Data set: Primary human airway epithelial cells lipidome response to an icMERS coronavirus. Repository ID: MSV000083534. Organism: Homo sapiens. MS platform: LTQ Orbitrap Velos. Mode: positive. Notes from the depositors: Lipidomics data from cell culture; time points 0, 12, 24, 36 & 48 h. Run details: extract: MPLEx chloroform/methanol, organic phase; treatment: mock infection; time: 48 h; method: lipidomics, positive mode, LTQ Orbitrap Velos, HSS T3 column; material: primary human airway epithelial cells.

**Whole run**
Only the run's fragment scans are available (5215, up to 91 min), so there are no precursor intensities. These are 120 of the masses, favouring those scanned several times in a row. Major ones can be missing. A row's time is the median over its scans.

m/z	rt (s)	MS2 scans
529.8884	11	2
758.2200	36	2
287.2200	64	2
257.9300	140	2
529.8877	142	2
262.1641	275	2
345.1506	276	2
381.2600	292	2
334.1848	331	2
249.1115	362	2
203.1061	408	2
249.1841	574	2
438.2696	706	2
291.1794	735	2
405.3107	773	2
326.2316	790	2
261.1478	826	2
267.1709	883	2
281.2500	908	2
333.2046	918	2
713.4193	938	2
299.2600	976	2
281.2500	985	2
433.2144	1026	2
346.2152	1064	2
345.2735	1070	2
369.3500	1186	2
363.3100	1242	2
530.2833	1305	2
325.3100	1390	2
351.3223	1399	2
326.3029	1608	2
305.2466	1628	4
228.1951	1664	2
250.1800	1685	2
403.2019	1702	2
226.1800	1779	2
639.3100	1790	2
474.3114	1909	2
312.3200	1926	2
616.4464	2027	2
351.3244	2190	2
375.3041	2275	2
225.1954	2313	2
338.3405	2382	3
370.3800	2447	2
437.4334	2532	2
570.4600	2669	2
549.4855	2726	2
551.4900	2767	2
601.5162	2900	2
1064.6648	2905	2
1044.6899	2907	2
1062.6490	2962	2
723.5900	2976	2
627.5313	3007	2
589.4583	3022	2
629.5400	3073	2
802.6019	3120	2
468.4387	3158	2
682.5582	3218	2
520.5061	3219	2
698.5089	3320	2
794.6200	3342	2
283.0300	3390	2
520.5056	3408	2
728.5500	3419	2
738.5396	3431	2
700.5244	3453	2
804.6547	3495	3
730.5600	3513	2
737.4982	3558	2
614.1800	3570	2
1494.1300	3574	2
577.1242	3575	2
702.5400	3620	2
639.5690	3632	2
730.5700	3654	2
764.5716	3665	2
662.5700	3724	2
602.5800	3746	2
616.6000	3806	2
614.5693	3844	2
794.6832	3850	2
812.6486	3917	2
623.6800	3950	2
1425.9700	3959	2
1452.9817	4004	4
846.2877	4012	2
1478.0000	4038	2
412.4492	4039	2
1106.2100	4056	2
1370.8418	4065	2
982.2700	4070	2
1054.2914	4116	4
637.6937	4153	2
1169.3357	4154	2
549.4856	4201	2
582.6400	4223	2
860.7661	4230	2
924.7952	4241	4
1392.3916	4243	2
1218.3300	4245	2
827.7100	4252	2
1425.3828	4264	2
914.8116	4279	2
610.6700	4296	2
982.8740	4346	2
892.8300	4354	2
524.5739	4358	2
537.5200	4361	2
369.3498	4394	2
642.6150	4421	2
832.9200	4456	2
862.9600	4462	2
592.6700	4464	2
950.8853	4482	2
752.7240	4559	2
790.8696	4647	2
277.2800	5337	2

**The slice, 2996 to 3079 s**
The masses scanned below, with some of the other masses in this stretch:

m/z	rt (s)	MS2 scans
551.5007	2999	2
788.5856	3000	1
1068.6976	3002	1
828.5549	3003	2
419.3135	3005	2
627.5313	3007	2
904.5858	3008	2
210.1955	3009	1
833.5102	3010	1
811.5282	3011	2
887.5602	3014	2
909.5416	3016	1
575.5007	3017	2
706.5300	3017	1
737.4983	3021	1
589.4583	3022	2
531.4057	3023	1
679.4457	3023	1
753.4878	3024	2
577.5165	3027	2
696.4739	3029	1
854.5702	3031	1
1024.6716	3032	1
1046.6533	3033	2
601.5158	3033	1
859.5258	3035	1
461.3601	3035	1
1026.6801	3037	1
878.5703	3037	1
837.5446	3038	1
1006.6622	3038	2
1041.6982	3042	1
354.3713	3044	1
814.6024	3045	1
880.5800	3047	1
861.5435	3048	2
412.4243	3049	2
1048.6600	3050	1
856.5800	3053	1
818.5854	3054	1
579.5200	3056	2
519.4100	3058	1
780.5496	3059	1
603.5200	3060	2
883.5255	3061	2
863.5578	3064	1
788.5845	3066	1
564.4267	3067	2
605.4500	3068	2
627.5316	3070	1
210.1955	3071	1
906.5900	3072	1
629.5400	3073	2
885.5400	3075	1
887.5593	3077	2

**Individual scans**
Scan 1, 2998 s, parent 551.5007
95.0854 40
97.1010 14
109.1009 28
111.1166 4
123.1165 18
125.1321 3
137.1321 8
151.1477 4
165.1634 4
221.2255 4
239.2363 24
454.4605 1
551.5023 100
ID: Ion formula C35H67O4+; adduct and structure open. Estimated probability 1.00.
Peaks: 95.0854 C7H11+ | 97.1010 C7H13+ | 109.1009 C8H13+ | 111.1166 C8H15+ | 123.1165 C9H15+ | 125.1321 C9H17+ | 137.1321 C10H17+ | 151.1477 C11H19+ | 165.1634 C12H21+ | 221.2255 C16H29+ | 239.2363 C16H31O+ | 551.5023 precursor

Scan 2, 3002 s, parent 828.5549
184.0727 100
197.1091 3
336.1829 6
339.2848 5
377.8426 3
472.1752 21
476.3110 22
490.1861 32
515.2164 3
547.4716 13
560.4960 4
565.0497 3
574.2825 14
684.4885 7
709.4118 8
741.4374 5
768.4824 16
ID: Level 3: PC 40:9 | C48H78NO8P | [M+H]+.
Peaks: 184.0727 C5H15NO4P+ | 476.3110 C24H47NO6P+ | 547.4716 C35H63O4+

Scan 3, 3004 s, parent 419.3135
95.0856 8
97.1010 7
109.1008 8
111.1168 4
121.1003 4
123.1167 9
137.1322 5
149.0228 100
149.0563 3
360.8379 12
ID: Ion formula C26H43O4+; adduct and structure open. Estimated probability 0.97.
Peaks: 95.0856 C7H11+ | 97.1010 C7H13+ | 109.1008 C8H13+ | 111.1168 C8H15+ | 121.1003 C9H13+ | 123.1167 C9H15+ | 137.1322 C10H17+ | 149.0228 C8H5O3+

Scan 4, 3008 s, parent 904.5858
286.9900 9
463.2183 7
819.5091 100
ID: Tentative composition C47H87NO13P+. This ion alone may not settle the call.

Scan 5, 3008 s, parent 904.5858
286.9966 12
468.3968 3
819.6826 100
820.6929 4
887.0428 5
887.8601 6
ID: Tentative composition C47H87NO13P+. This ion alone may not settle the call. Much of the strong signal is not assigned to this ion.

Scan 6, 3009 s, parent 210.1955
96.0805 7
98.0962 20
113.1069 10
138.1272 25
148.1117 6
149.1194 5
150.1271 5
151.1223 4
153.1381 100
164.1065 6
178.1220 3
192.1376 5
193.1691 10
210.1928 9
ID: Ion C12H24N3+, likely [M+H]+ of C12H23N3; structure open. Estimated probability 0.85.
Peaks: 96.0805 C6H10N+ | 98.0962 C6H12N+ | 113.1069 C6H13N2+ loss of C6H11N | 138.1272 C9H16N+ loss of C3H8N2 | 150.1271 C10H16N+ loss of C2H8N2 | 153.1381 C9H17N2+ loss of C3H7N | 193.1691 C12H21N2+ loss of NH3

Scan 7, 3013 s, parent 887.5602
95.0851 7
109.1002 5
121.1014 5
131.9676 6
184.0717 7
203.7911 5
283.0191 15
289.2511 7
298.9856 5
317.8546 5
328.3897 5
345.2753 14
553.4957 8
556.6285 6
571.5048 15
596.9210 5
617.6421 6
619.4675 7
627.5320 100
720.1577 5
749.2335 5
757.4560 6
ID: Likely the lipid PI 38:4 (C47H83O13P, [M+H]+). Estimated probability 0.74.
Peaks: 95.0851 C7H11+ | 109.1002 C8H13+ | 121.1014 C9H13+ | 289.2511 C20H33O+ | 553.4957 C38H65O2+ | 571.5048 C38H67O3+ | 619.4675 C34H68O7P+ | 627.5320 C41H71O4+

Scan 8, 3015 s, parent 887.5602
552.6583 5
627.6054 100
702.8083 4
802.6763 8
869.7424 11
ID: A weak lead: PI 38:4, C47H83O13P, [M+H]+. A better scan would help confirm this. Estimated probability 0.69.
Peaks: 627.6054 C43H79O2+

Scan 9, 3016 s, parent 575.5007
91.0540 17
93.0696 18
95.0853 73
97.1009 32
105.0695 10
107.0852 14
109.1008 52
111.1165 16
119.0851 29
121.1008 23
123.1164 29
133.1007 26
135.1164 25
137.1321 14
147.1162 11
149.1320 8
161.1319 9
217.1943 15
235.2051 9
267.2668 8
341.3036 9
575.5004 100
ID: Tentative composition C37H67O4+. Estimated probability 0.83.
Peaks: 91.0540 C7H7+ | 93.0696 C7H9+ | 95.0853 C7H11+ | 97.1009 C7H13+ | 105.0695 C8H9+ | 107.0852 C8H11+ | 109.1008 C8H13+ | 111.1165 C8H15+ | 119.0851 C9H11+ | 121.1008 C9H13+ | 123.1164 C9H15+ | 133.1007 C10H13+ | 135.1164 C10H15+ | 137.1321 C10H17+ | 147.1162 C11H15+ | 149.1320 C11H17+ | 161.1319 C12H17+ | 217.1943 C16H25+ | 235.2051 C16H27O+ | 267.2668 C18H35O+ | 341.3036 C21H41O3+ | 575.5004 precursor

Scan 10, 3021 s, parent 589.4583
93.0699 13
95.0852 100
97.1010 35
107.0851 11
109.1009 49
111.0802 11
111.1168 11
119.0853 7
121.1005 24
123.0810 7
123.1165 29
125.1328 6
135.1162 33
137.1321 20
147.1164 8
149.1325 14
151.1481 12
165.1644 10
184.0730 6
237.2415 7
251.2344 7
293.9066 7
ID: Candidate ion formulas, none certain: C40H61O3+, score 0.66. Under C40H61O3+: fragment formulas: 151.1481 C11H19+, 149.1325 C11H17+, 147.1164 C11H15+, 137.1321 C10H17+, 135.1162 C10H15+, 125.1328 C9H17+, 123.1165 C9H15+, 123.0810 C8H11O+, 121.1005 C9H13+, 119.0853 C9H11+, 111.1168 C8H15+, 111.0802 C7H11O+, 109.1009 C8H13+, 107.0851 C8H11+, 97.1010 C7H13+, 95.0852 C7H11+, 93.0699 C7H9+.

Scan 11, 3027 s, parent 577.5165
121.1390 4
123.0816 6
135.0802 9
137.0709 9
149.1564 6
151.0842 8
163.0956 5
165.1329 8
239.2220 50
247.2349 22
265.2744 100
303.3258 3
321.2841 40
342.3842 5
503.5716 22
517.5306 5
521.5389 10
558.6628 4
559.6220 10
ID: Ion formula C37H69O4+; adduct and structure open. A better scan would help confirm this.

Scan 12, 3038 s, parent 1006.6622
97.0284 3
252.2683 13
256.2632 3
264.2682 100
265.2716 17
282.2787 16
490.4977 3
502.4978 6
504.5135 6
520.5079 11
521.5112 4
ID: Ion C52H96NO17+, likely [M+H-H2O]+ of C52H97NO18; structure open. Estimated probability 0.97.
Possible structures for C52H97NO18 [M+H-H2O]+ (probability): CCCCCCCCCCCCCC=CC(O)C(COC1OC(CO)C(OC2OC(CO)C(OC3OC(CO)C(O)C(O)C3O)C(O)C2O)C(O)C1O)NC(=O)CCCCCCCCCCCCCCC, p=24% | iGb3Cer d18:1/16:0, CCCCCCCCCCCCCC=CC(O)C(COC1OC(CO)C(OC2OC(CO)C(O)C(OC3OC(CO)C(O)C(O)C3O)C2O)C(O)C1O)NC(=O)CCCCCCCCCCCCCCC, p=6% | CCCCCCCCCCCCCC=CC(O)C(COC1OC(COC2OC(COC3OC(CO)C(O)C(O)C3O)C(O)C(O)C2O)C(O)C(O)C1O)NC(=O)CCCCCCCCCCCCCCC, p=4% | other, p=66%
Peaks: 252.2683 C17H34N+ | 264.2682 C18H34N+ | 282.2787 C18H36NO+ | 502.4978 C34H64NO+ | 504.5135 C34H66NO+

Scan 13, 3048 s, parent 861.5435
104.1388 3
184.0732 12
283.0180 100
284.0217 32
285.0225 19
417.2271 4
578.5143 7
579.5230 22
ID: Tentative composition C43H83NaO13P+. Estimated probability 0.66.
Peaks: 283.0180 C6H13NaO9P+ | 417.2271 C24H33O6+

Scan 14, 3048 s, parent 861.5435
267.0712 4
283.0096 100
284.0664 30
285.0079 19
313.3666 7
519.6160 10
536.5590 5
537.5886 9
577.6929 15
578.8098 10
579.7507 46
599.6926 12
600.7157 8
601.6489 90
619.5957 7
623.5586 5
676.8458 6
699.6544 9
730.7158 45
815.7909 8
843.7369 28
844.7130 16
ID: Tentative composition C45H82O13P+. This ion alone may not settle the call. Much of the strong signal is not assigned to this ion.

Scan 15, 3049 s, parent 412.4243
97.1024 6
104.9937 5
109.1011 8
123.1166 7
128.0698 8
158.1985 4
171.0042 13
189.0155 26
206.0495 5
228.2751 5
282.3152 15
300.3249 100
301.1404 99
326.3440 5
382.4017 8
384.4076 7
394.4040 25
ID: Low-mass fragments fit 123.1166 C9H15+, 109.1011 C8H13+.

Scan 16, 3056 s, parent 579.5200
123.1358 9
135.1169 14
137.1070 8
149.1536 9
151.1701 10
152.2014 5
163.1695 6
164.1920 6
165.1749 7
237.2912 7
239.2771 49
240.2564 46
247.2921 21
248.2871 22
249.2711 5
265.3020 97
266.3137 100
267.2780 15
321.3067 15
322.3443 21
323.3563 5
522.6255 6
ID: Low-mass fragments fit 137.1070 C8H13N2+, 135.1169 C10H15+.

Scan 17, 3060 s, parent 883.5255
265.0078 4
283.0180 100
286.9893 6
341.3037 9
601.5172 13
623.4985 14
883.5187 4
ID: Ion C45H81NaO13P+, likely [M+Na]+ of C45H81O13P; structure open. Estimated probability 0.95.
Peaks: 283.0180 C6H13NaO9P+ | 341.3037 C21H41O3+ | 883.5187 precursor

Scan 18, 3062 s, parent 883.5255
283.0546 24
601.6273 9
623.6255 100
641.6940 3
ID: Ion formula C45H81NaO13P+; adduct and structure open. A better scan would help confirm this. Much of the strong signal is not assigned to this ion.

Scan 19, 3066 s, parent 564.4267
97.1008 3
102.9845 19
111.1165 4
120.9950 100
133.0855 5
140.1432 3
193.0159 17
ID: Ion C30H62NO6S+, likely [M+NH4]+ of C30H58O6S; structure open. Estimated probability 0.83.
Possible structures for C30H58O6S [M+NH4]+ (probability): Propanoic acid, 3,3'-sulfonylbis-, didodecyl ester, CCCCCCCCCCCCOC(=O)CCS(=O)(=O)CCC(=O)OCCCCCCCCCCCC, p=46% | other, p=54%
Peaks: 102.9845 C3H3O2S+ | 120.9950 C3H5O3S+ | 193.0159 C6H9O5S+

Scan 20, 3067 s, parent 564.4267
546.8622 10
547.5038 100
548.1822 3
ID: Ion formula C30H62NO6S+; adduct and structure open. A better scan would help confirm this. Much of the strong signal is not assigned to this ion.

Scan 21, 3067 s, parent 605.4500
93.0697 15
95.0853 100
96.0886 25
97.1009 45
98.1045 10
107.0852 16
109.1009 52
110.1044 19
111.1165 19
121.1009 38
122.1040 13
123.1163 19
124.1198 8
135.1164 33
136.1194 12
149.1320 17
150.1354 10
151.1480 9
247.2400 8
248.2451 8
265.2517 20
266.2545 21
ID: Tentative composition C32H65N2O6S+. This ion alone may not settle the call. Estimated probability 0.69.
Peaks: 93.0697 C7H9+ | 95.0853 C7H11+ | 97.1009 C7H13+ | 107.0852 C8H11+ | 109.1009 C8H13+ | 111.1165 C8H15+ | 121.1009 C9H13+ | 123.1163 C9H15+ | 135.1164 C10H15+ | 149.1320 C11H17+ | 151.1480 C11H19+ | 265.2517 C18H33O+

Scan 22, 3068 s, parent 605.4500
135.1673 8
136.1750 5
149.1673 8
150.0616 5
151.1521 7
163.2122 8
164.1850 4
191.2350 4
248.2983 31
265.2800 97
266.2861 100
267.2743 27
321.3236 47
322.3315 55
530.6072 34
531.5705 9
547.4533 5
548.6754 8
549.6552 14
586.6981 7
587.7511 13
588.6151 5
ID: Tentative composition C32H65N2O6S+. This ion alone may not settle the call.

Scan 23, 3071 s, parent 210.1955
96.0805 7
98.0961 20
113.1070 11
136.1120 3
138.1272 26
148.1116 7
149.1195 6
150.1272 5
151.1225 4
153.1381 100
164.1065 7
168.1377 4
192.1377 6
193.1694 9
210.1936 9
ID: Ion C12H24N3+, likely [M+H]+ of C12H23N3; structure open. Estimated probability 0.85.
Peaks: 96.0805 C6H10N+ | 98.0961 C6H12N+ | 113.1070 C6H13N2+ loss of C6H11N | 138.1272 C9H16N+ loss of C3H8N2 | 150.1272 C10H16N+ loss of C2H8N2 | 151.1225 C9H15N2+ loss of C3H9N | 153.1381 C9H17N2+ loss of C3H7N | 193.1694 C12H21N2+ loss of NH3 | 210.1936 precursor

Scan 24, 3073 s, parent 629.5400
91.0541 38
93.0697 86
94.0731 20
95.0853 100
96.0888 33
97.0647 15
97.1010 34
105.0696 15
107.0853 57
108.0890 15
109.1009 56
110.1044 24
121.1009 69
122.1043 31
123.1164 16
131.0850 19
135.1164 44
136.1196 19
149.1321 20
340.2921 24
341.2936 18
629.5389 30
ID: Low-mass fragments fit 149.1321 C11H17+, 135.1164 C10H15+, 131.0850 C10H11+, 123.1164 C9H15+, 121.1009 C9H13+, 109.1009 C8H13+, 107.0853 C8H11+, 105.0696 C8H9+, 97.1010 C7H13+, 97.0647 C6H9O+, 95.0853 C7H11+, 93.0697 C7H9+, 91.0541 C7H7+. Commonly read as 91.0541 (benzyl or tropylium), though other structures fit.

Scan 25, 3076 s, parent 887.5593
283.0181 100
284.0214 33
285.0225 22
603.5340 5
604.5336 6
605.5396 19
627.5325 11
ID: Ion C45H85NaO13P+, likely [M+Na]+ of C45H85O13P; structure open. A better scan would help confirm this. Estimated probability 0.89.
Peaks: 283.0181 C6H13NaO9P+ | 603.5340 C39H71O4+

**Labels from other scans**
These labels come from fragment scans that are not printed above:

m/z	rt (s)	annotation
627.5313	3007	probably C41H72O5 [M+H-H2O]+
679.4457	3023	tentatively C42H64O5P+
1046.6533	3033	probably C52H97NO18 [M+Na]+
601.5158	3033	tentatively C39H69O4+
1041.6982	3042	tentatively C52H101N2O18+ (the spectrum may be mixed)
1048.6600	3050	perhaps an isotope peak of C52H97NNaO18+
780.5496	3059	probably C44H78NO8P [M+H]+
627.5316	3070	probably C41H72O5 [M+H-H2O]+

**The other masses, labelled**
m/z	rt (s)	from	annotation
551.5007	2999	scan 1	C35H67O4+
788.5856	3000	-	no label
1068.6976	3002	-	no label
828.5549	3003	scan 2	PC 40:9, C48H78NO8P [M+H]+
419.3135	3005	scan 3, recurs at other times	C26H43O4+ (perhaps background, or a peak's tail)
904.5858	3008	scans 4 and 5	tentatively C47H87NO13P+
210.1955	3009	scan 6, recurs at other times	probably C12H23N3 [M+H]+ (perhaps background, or a peak's tail)
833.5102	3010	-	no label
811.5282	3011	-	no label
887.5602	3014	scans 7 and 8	likely PI 38:4, C47H83O13P [M+H]+
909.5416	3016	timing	probably [M+Na]+ of the molecule that gives 887.5602 (likely PI 38:4)
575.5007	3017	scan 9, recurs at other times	tentatively C37H67O4+ (perhaps background, or a peak's tail)
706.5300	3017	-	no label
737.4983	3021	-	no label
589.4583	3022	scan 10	no label
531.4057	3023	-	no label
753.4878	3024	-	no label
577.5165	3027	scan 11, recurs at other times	probably C37H69O4+ (perhaps background, or a peak's tail)
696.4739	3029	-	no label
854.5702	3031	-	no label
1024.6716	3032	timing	probably [M+H]+ of the molecule that gives 1046.6533 (C52H97NO18)
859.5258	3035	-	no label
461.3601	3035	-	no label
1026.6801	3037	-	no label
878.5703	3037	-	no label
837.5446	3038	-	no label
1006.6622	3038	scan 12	probably C52H97NO18 [M+H-H2O]+
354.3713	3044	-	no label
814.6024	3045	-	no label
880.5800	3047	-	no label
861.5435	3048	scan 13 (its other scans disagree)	tentatively C43H83NaO13P+
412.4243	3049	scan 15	no label
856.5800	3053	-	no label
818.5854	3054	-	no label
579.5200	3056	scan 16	no label
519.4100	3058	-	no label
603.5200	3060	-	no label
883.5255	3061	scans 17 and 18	probably C45H81O13P [M+Na]+
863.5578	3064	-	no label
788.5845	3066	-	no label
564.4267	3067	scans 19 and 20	probably C30H58O6S [M+NH4]+
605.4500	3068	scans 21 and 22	tentatively C32H65N2O6S+
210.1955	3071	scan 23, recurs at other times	probably C12H23N3 [M+H]+ (perhaps background, or a peak's tail)
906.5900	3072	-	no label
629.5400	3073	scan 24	no label
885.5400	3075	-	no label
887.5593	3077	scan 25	probably C45H85O13P [M+Na]+

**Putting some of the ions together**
- At 3014 s, 2 masses probably come from one molecule, likely PI 38:4 (C47H83O13P): 887.5602 [M+H]+ and 909.5416 [M+Na]+.
- At 3033 s, 2 masses probably come from one molecule, C52H97NO18: 1046.6533 [M+Na]+ and 1024.6716 [M+H]+.